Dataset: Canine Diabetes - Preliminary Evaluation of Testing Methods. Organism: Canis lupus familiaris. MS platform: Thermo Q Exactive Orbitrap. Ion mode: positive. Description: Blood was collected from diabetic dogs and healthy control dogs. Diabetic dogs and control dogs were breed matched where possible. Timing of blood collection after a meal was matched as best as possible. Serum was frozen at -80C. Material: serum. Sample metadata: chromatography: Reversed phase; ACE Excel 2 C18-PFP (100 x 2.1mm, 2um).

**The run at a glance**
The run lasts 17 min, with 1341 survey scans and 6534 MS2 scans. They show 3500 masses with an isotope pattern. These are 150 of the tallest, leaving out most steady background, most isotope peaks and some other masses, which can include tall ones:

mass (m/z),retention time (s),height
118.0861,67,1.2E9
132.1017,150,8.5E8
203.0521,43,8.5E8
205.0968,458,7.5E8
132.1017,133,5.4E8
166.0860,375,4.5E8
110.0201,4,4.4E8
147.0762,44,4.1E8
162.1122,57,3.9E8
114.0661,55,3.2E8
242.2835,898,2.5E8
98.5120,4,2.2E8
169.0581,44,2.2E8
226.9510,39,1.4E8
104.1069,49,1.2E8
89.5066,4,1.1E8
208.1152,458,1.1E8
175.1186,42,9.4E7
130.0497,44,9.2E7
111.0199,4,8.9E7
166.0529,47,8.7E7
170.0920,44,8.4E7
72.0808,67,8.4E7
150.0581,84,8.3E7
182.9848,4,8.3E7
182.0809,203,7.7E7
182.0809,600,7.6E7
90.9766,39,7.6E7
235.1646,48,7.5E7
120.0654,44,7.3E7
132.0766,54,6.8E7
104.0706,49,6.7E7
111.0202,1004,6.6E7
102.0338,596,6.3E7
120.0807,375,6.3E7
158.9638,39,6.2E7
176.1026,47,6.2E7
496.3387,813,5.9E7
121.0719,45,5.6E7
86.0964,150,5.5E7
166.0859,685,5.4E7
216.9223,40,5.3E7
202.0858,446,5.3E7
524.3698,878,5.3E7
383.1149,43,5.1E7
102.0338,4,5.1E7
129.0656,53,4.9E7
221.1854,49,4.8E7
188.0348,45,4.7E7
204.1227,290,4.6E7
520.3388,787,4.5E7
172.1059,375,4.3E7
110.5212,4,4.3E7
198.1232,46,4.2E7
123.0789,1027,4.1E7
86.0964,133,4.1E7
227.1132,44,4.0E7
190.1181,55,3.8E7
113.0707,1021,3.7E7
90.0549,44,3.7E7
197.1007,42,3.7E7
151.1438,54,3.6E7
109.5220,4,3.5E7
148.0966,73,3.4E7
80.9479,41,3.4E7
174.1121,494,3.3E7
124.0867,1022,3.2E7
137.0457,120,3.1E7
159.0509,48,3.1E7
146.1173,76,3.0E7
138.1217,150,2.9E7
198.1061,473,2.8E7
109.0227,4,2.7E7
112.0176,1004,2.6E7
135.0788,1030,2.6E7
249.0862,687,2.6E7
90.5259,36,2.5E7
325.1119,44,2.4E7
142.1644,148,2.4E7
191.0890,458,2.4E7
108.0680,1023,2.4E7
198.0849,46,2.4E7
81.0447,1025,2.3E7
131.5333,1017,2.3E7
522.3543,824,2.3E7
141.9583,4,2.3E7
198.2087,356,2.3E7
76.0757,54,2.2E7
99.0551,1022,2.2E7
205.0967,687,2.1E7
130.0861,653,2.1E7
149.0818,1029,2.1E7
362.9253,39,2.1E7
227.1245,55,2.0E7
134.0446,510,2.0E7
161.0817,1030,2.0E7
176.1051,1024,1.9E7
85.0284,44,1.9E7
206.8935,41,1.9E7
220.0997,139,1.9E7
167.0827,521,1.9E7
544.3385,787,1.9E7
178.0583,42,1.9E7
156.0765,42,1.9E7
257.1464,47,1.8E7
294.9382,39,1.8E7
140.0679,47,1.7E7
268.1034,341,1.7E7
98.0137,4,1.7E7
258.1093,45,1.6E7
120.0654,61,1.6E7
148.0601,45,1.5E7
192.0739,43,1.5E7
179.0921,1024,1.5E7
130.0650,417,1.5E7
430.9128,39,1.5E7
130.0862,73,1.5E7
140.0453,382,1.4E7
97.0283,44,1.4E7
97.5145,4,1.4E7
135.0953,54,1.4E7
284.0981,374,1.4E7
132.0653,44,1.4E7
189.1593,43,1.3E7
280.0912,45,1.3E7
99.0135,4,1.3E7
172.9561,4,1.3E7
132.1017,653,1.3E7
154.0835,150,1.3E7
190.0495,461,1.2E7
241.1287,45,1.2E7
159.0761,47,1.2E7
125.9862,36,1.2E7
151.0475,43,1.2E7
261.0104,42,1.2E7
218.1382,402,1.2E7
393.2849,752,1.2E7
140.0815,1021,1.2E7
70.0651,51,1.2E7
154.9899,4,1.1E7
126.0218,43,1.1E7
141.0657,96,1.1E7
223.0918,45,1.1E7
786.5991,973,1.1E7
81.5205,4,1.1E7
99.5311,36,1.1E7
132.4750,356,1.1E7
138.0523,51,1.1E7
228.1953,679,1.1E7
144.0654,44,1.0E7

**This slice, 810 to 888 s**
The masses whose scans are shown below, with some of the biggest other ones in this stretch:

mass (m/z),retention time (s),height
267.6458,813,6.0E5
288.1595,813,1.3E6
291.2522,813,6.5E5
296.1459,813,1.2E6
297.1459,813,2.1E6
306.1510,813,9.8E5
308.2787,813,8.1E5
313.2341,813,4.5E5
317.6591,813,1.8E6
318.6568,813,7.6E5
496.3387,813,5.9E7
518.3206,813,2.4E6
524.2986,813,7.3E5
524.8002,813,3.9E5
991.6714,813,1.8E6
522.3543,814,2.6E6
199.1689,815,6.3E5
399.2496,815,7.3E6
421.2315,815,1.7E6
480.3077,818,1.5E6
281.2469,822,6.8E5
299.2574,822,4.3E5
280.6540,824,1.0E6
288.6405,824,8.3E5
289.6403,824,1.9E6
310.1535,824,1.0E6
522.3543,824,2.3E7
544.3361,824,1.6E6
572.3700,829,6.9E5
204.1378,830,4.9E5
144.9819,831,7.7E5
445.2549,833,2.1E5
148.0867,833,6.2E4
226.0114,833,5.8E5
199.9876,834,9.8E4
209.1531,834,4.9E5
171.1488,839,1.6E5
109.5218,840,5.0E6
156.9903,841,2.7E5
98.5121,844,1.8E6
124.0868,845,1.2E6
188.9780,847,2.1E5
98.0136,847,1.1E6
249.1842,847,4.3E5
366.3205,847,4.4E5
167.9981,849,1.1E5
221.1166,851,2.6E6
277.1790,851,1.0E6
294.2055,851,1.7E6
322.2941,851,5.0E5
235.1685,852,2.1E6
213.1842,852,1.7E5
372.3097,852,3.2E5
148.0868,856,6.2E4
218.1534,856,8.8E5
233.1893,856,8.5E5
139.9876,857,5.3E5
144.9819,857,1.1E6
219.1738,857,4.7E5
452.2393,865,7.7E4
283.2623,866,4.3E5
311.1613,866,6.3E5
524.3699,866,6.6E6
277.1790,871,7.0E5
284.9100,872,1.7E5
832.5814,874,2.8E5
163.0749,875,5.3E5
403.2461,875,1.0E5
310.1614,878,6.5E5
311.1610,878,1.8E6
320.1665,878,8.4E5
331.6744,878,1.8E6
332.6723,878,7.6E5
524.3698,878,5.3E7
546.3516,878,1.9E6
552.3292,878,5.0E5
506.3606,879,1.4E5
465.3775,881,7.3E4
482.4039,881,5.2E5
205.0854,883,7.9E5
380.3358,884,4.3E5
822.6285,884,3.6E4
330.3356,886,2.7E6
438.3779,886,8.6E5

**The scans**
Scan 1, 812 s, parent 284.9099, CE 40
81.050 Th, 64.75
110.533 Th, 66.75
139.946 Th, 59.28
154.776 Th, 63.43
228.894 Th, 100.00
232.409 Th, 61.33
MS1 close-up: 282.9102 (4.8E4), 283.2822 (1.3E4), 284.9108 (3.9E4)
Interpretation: Reads as inorganic or metal-containing ion. This scan alone may not settle the call. (p = 0.78)

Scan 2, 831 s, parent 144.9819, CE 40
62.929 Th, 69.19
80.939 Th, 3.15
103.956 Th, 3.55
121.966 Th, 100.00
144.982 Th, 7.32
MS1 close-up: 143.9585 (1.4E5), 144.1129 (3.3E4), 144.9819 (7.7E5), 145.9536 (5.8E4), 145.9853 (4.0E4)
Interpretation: Reads as inorganic or metal-containing ion. (p = 0.80)

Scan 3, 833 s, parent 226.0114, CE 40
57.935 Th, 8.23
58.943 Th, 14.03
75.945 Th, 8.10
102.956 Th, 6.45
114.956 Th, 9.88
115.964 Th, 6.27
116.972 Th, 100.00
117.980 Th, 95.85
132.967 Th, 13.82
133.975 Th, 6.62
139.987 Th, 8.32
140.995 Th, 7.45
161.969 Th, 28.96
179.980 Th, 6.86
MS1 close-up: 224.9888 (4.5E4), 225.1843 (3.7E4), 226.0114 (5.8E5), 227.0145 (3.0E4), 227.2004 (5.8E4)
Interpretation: Reads as inorganic or metal-containing ion. (p = 0.80)

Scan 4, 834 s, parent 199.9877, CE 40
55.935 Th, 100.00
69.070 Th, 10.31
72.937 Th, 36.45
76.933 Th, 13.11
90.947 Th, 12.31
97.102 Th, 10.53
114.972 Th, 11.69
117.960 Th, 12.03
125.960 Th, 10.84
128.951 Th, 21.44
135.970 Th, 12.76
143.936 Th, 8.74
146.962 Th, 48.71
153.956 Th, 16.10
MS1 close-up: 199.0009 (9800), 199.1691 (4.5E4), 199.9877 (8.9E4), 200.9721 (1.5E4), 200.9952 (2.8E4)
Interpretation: Reads as inorganic or metal-containing ion. (p = 0.80)

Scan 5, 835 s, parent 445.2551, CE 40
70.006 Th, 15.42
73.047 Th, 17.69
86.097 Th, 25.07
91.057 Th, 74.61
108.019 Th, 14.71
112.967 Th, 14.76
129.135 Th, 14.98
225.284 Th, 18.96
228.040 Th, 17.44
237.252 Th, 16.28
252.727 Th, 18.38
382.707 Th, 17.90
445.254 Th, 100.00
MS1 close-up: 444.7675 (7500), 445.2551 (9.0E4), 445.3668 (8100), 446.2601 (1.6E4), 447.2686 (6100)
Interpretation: Not annotated.

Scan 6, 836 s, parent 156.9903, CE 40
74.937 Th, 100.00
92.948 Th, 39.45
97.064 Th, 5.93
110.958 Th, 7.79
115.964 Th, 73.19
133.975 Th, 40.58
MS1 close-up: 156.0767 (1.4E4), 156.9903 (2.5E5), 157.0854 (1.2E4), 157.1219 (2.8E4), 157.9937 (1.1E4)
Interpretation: Reads as inorganic or metal-containing ion. (p = 0.80)

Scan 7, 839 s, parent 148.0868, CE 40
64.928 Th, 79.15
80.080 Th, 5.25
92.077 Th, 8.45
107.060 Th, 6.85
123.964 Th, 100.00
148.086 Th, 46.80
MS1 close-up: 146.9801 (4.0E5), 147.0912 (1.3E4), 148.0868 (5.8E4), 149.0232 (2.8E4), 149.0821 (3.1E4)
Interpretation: Reads as inorganic or metal-containing ion. (p = 0.80)

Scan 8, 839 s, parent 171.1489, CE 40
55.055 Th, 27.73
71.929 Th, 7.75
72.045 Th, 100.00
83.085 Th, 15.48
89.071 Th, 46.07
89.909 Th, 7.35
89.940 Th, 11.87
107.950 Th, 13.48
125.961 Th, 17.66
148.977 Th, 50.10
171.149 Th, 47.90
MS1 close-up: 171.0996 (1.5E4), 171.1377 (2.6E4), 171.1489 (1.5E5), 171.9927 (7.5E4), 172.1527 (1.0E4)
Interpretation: [M+H]+ of C9H18N2O; a weak lead is 3-Cyclohexyl-1,1-dimethylurea, CN(C)C(=O)NC1CCCCC1 or something close to it. (p = 0.63).
Chance of each structure for C9H18N2O [M+H]+: 0.42 3-Cyclohexyl-1,1-dimethylurea, CN(C)C(=O)NC1CCCCC1 | 0.58 other
Fragment ions: 55.055 = C4H7+ | 72.045 = C3H6NO+ (C6H13N lost) | 83.085 = C6H11+ (C3H8N2O lost) | 89.071 = C3H9N2O+ (C6H10 lost) | 171.149 = precursor

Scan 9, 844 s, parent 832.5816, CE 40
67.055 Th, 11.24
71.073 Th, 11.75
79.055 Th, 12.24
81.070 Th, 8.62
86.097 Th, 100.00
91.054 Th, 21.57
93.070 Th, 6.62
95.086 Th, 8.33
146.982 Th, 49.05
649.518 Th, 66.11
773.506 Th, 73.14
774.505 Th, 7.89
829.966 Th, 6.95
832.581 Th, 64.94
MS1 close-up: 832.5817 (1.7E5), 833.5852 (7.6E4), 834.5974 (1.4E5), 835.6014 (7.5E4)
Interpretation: C46H84NNaO8P+; most likely C46H84NO8P as [M+Na]+. No structure assigned. This scan alone may not settle the call. (p = 0.90).
Fragment ions: 67.055 = C5H7+ | 79.055 = C6H7+ | 81.070 = C6H9+ | 86.097 = C5H12N+ | 91.054 = C7H7+ | 93.070 = C7H9+ | 95.086 = C7H11+ | 146.982 = C2H5NaO4P+ | 774.505 = C42H74NNaO8P+ (C4H10 lost) | 832.581 = precursor

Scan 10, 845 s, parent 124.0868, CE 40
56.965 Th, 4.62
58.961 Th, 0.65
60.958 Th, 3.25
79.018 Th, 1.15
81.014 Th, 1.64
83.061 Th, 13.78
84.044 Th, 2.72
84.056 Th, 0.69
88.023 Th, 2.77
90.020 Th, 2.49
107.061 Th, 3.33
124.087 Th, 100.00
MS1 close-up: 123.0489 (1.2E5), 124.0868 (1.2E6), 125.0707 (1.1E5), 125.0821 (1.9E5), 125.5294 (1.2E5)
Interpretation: The ion is C6H10N3+.

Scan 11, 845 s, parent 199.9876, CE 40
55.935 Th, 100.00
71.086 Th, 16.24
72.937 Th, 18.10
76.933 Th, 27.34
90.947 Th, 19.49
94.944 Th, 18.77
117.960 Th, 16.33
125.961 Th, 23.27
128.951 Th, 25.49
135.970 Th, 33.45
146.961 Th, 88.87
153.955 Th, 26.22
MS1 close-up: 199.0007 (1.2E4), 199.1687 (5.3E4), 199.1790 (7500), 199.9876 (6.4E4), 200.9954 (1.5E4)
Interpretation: Reads as inorganic or metal-containing ion. (p = 0.80)

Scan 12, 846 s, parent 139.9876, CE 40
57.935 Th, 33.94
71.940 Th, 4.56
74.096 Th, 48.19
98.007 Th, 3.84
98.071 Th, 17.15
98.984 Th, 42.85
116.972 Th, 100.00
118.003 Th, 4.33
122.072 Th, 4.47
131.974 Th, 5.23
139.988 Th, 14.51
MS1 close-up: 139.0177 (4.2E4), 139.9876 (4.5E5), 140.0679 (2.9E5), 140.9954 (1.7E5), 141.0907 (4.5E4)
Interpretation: Reads as inorganic or metal-containing ion. (p = 0.80)

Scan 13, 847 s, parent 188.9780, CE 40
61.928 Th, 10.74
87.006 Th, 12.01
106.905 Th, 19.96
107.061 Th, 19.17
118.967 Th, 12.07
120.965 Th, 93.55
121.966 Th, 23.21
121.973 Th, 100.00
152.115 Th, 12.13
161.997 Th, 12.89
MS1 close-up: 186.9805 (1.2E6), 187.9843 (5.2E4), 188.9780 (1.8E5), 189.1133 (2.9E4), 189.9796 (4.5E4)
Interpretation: Reads as inorganic or metal-containing ion. (p = 0.80)

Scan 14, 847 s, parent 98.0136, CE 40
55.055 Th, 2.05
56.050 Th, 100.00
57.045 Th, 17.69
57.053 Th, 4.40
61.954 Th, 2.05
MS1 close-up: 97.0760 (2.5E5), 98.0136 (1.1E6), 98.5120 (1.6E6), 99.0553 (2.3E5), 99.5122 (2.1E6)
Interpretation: Unassigned. The spectrum may be mixed.

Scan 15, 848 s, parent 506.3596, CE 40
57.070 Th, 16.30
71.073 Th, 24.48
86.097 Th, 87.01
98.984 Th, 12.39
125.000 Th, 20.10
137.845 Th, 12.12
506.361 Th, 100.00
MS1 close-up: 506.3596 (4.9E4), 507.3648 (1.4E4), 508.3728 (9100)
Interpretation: Tentative composition C26H53NO6P+. (p = 0.56).
Fragment ions: 57.070 = C4H9+ | 86.097 = C5H12N+ | 98.984 = H4O4P+ | 125.000 = C2H6O4P+ | 506.361 = precursor

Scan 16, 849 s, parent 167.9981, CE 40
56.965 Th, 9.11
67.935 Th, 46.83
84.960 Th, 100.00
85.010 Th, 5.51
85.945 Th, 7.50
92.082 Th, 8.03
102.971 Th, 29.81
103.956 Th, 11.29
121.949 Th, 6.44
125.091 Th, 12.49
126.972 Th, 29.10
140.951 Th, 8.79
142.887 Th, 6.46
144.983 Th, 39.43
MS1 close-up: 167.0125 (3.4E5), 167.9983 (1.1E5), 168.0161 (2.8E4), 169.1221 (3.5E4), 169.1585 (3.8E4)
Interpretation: Reads as inorganic or metal-containing ion. (p = 0.80)

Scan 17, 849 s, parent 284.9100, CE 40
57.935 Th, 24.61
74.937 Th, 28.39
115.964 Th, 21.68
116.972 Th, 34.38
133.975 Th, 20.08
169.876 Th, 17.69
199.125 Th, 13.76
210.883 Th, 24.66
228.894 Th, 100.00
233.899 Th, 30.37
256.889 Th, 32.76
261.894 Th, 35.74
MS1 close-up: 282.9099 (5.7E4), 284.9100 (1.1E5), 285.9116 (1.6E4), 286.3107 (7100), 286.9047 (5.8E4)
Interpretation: Reads as inorganic or metal-containing ion. (p = 0.80)

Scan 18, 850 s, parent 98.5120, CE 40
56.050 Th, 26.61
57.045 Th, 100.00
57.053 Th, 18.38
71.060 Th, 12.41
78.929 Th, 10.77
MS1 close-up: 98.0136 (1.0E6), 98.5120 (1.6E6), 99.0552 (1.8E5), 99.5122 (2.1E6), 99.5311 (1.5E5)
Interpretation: Unassigned.

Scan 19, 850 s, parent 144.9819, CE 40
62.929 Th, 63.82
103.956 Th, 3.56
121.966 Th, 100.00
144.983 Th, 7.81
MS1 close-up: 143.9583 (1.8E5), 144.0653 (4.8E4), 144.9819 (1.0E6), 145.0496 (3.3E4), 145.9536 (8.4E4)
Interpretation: Reads as inorganic or metal-containing ion. (p = 0.80)

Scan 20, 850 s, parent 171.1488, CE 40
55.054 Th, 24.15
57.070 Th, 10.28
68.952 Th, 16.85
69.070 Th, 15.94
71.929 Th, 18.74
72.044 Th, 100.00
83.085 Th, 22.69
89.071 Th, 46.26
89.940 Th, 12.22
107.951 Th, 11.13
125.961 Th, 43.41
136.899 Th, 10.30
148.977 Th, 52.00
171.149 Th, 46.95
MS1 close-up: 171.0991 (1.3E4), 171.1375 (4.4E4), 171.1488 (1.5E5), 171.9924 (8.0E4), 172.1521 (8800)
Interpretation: Tentatively 3-Cyclohexyl-1,1-dimethylurea, CN(C)C(=O)NC1CCCCC1 (C9H18N2O, [M+H]+). (p = 0.53).
Chance of each structure for C9H18N2O [M+H]+: 0.53 3-Cyclohexyl-1,1-dimethylurea, CN(C)C(=O)NC1CCCCC1 | 0.47 other
Fragment ions: 55.054 = C4H7+ | 57.070 = C4H9+ | 69.070 = C5H9+ | 72.044 = C3H6NO+ (C6H13N lost) | 83.085 = C6H11+ (C3H8N2O lost) | 89.071 = C3H9N2O+ (C6H10 lost) | 171.149 = precursor

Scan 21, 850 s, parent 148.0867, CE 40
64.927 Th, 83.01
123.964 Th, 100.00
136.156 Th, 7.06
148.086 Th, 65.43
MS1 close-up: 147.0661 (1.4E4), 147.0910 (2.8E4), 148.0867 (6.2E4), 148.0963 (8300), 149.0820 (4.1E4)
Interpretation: Tentative composition C8H10N3+. This scan alone may not settle the call. Some main peaks are unassigned, so the spectrum may be mixed.

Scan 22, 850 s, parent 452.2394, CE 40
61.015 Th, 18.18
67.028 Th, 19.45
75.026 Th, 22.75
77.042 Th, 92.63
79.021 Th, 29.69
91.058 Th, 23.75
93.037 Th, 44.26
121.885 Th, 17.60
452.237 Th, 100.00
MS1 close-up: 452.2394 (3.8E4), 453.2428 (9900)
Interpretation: Candidate ion formulas, none certain: C23H38N3O2S2+ 0.26.

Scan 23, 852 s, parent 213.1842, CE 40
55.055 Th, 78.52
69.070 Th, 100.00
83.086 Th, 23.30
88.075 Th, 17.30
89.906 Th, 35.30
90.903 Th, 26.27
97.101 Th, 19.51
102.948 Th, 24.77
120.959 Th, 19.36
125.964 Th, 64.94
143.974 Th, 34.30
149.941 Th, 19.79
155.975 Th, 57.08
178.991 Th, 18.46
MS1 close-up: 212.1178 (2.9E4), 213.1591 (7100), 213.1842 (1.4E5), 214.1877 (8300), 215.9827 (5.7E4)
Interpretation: The ion is C13H25O2+. This scan alone may not settle the call. Some main peaks are unassigned, so the spectrum may be mixed.

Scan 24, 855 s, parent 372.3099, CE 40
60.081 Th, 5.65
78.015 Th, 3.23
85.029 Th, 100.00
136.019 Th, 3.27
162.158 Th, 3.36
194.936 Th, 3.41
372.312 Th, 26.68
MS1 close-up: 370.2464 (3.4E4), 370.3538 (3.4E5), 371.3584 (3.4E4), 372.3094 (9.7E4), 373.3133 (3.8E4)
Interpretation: Tentative composition C21H42NO4+. (p = 0.88).
Fragment ions: 60.081 = C3H10N+ | 85.029 = C4H5O2+ | 372.312 = precursor

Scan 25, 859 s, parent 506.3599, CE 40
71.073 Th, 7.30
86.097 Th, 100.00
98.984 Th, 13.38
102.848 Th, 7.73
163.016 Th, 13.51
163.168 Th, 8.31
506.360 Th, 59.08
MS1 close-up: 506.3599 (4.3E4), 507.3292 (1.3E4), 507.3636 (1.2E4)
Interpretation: Tentative composition C26H53NO6P+. (p = 0.67). Likely class: Glycerophospholipids.
Fragment ions: 86.097 = C5H12N+ | 98.984 = H4O4P+ | 163.016 = C5H8O4P+ | 506.360 = precursor

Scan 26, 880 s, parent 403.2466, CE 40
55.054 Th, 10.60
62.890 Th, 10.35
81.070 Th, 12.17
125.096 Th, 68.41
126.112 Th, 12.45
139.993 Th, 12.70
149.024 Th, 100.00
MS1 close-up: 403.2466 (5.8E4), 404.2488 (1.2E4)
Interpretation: C24H35O5+; most likely C24H34O5 as [M+H]+. No structure assigned. (p = 0.80). Likely class: Benzene and substituted derivatives. This scan alone may not settle the call.
Fragment ions: 55.054 = C4H7+ | 81.070 = C6H9+ | 125.096 = C8H13O+ | 149.024 = C8H5O3+

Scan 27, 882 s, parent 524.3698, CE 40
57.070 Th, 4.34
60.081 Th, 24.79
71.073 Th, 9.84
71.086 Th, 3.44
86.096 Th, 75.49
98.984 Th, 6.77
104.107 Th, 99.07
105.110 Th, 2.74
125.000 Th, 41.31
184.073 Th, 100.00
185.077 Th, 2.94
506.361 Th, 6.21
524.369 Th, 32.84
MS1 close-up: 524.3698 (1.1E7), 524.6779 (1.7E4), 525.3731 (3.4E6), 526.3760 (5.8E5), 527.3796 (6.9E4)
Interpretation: Lipid: LPC 18:0 (C26H54NO7P, [M+H]+).
Fragment ions: 57.070 = C4H9+ | 60.081 = C3H10N+ | 86.096 = C5H12N+ | 98.984 = H4O4P+ | 104.107 = C5H14NO+ | 125.000 = C2H6O4P+ | 184.073 = C5H15NO4P+ | 506.361 = C26H53NO6P+ (H2O lost) | 524.369 = precursor

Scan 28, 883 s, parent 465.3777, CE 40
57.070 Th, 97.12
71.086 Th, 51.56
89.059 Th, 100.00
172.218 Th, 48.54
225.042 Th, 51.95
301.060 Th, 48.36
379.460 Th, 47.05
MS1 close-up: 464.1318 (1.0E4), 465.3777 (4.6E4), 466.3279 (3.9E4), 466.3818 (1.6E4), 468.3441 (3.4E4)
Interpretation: Tentative composition C25H53O7+. Another ion of the same compound would help confirm this. (p = 0.78).
Fragment ions: 57.070 = C4H9+ | 71.086 = C5H11+

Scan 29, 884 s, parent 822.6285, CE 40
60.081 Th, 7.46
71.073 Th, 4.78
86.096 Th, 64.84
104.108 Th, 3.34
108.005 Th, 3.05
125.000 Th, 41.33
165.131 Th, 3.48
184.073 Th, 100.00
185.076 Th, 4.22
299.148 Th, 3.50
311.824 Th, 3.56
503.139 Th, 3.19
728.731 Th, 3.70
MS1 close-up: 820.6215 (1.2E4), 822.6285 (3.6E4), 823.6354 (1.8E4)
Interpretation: Unassigned.

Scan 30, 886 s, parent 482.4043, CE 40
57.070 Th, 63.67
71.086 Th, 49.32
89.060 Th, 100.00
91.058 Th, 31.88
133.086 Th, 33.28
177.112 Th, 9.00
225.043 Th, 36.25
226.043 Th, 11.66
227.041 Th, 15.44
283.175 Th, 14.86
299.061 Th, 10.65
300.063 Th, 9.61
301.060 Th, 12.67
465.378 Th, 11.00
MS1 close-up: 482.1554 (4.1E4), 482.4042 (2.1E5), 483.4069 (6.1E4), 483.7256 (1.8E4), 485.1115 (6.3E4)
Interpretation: C25H56NO7+; most likely C25H52O7 as [M+NH4]+. No structure assigned. (p = 0.92). Likely class: Organooxygen compounds. This scan alone may not settle the call.
Chance of each structure for C25H52O7 [M+NH4]+: 0.43 CCCCCCCCCCCCCOCCOCCOCCOCCOCCOCCO | 0.57 other
Fragment ions: 57.070 = C4H9+ | 71.086 = C5H11+ | 283.175 = C12H27O7+ | 465.378 = C25H53O7+ (NH3 lost)

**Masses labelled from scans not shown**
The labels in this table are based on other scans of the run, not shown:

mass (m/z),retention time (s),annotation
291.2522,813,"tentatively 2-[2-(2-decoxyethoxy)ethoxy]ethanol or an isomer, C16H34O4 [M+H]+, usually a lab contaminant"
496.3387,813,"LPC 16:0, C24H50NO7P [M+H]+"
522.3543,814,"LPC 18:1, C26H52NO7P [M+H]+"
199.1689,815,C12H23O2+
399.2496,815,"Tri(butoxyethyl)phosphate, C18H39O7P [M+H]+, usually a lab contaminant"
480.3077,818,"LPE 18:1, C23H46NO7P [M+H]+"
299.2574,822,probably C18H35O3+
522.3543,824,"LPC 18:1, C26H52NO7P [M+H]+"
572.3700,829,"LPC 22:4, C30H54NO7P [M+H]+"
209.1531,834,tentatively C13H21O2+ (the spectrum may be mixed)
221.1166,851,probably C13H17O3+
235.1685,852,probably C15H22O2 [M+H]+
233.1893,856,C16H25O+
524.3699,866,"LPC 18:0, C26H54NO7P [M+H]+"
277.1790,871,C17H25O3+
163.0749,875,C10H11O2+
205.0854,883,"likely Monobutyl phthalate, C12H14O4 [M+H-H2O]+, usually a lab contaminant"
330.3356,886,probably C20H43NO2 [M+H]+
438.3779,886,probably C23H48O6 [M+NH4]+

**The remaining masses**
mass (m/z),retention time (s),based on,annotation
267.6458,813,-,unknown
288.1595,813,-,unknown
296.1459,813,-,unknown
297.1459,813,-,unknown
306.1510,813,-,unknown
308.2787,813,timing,"probably [M+NH4]+ of the molecule that gives 291.2522 (tentatively 2-[2-(2-decoxyethoxy)ethoxy]ethanol or an isomer), usually a lab contaminant"
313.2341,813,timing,"probably [M+Na]+ of the molecule that gives 291.2522 (tentatively 2-[2-(2-decoxyethoxy)ethoxy]ethanol or an isomer), usually a lab contaminant"
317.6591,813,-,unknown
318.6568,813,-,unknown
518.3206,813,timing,probably [M+Na]+ of the molecule that gives 496.3387 (LPC 16:0)
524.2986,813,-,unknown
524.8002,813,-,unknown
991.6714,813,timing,probably [2M+H]+ of the molecule that gives 496.3387 (LPC 16:0)
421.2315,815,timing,"probably [M+Na]+ of the molecule that gives 399.2496 (Tri(butoxyethyl)phosphate), usually a lab contaminant"
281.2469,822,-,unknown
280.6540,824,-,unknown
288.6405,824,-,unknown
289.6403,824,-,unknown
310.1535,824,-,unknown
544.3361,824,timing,probably [M+Na]+ of the molecule that gives 522.3543 (LPC 18:1)
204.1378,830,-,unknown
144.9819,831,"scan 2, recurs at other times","probably an inorganic or metal-containing ion (perhaps background, or a peak's tail)"
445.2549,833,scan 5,unknown
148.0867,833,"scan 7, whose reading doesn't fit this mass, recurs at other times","unknown (perhaps background, or a peak's tail)"
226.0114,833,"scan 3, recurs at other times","probably an inorganic or metal-containing ion (perhaps background, or a peak's tail)"
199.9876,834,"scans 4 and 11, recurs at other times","probably an inorganic or metal-containing ion (perhaps background, or a peak's tail)"
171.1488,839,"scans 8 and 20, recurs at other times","tentatively 3-Cyclohexyl-1,1-dimethylurea or an isomer, C9H18N2O [M+H]+ (perhaps background, or a peak's tail)"
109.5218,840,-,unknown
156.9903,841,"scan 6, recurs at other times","probably an inorganic or metal-containing ion (perhaps background, or a peak's tail)"
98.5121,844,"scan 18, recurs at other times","unknown (perhaps background, or a peak's tail)"
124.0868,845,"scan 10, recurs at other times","probably C6H10N3+ (perhaps background, or a peak's tail)"
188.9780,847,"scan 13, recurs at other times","probably an inorganic or metal-containing ion (perhaps background, or a peak's tail)"
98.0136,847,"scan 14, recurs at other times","unknown (perhaps background, or a peak's tail)"
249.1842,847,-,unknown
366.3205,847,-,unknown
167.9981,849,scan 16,probably an inorganic or metal-containing ion
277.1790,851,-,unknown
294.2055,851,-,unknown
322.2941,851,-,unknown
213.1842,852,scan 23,probably C13H25O2+ (the spectrum may be mixed)
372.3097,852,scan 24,tentatively C21H42NO4+
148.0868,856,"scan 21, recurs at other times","tentatively C8H10N3+ (the spectrum may be mixed) (perhaps background, or a peak's tail)"
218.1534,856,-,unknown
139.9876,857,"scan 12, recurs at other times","probably an inorganic or metal-containing ion (perhaps background, or a peak's tail)"
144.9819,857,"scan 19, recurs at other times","probably an inorganic or metal-containing ion (perhaps background, or a peak's tail)"
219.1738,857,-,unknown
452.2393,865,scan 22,unknown
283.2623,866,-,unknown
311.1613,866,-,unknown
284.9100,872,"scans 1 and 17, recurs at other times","probably an inorganic or metal-containing ion (perhaps background, or a peak's tail)"
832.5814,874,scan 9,probably C46H84NO8P [M+Na]+
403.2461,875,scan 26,probably C24H34O5 [M+H]+
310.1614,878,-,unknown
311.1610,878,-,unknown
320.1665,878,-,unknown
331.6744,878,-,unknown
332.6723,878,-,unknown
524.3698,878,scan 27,"LPC 18:0, C26H54NO7P [M+H]+"
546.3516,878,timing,probably [M+Na]+ of the molecule that gives 524.3698 (LPC 18:0)
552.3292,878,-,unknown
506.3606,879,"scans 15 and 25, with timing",probably [M+H-H2O]+ of the molecule that gives 524.3698 (LPC 18:0)
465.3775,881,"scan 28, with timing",probably [M+H]+ of the molecule that gives 482.4039 (C25H52O7)
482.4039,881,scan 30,probably C25H52O7 [M+NH4]+
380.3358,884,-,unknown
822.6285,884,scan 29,unknown

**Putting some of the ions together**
- At 813 s, 3 masses probably come from one molecule, LPC 16:0 (C24H50NO7P): 496.3387 [M+H]+, 518.3206 [M+Na]+ and 991.6714 [2M+H]+.
- At 813 s, 3 masses probably come from one molecule, tentatively 2-[2-(2-decoxyethoxy)ethoxy]ethanol or an isomer (C16H34O4), usually a lab contaminant: 291.2522 [M+H]+, 313.2341 [M+Na]+ and 308.2787 [M+NH4]+.
- At 815 s, 2 masses probably come from one molecule, Tri(butoxyethyl)phosphate (C18H39O7P), usually a lab contaminant: 399.2496 [M+H]+ and 421.2315 [M+Na]+.
- At 824 s, 2 masses probably come from one molecule, LPC 18:1 (C26H52NO7P): 522.3543 [M+H]+ and 544.3361 [M+Na]+.
- At 878 s, 3 masses probably come from one molecule, LPC 18:0 (C26H54NO7P): 524.3698 [M+H]+, 546.3516 [M+Na]+ and 506.3606 [M+H-H2O]+.
- At 881 s, 2 masses probably come from one molecule, C25H52O7: 482.4039 [M+NH4]+ and 465.3775 [M+H]+.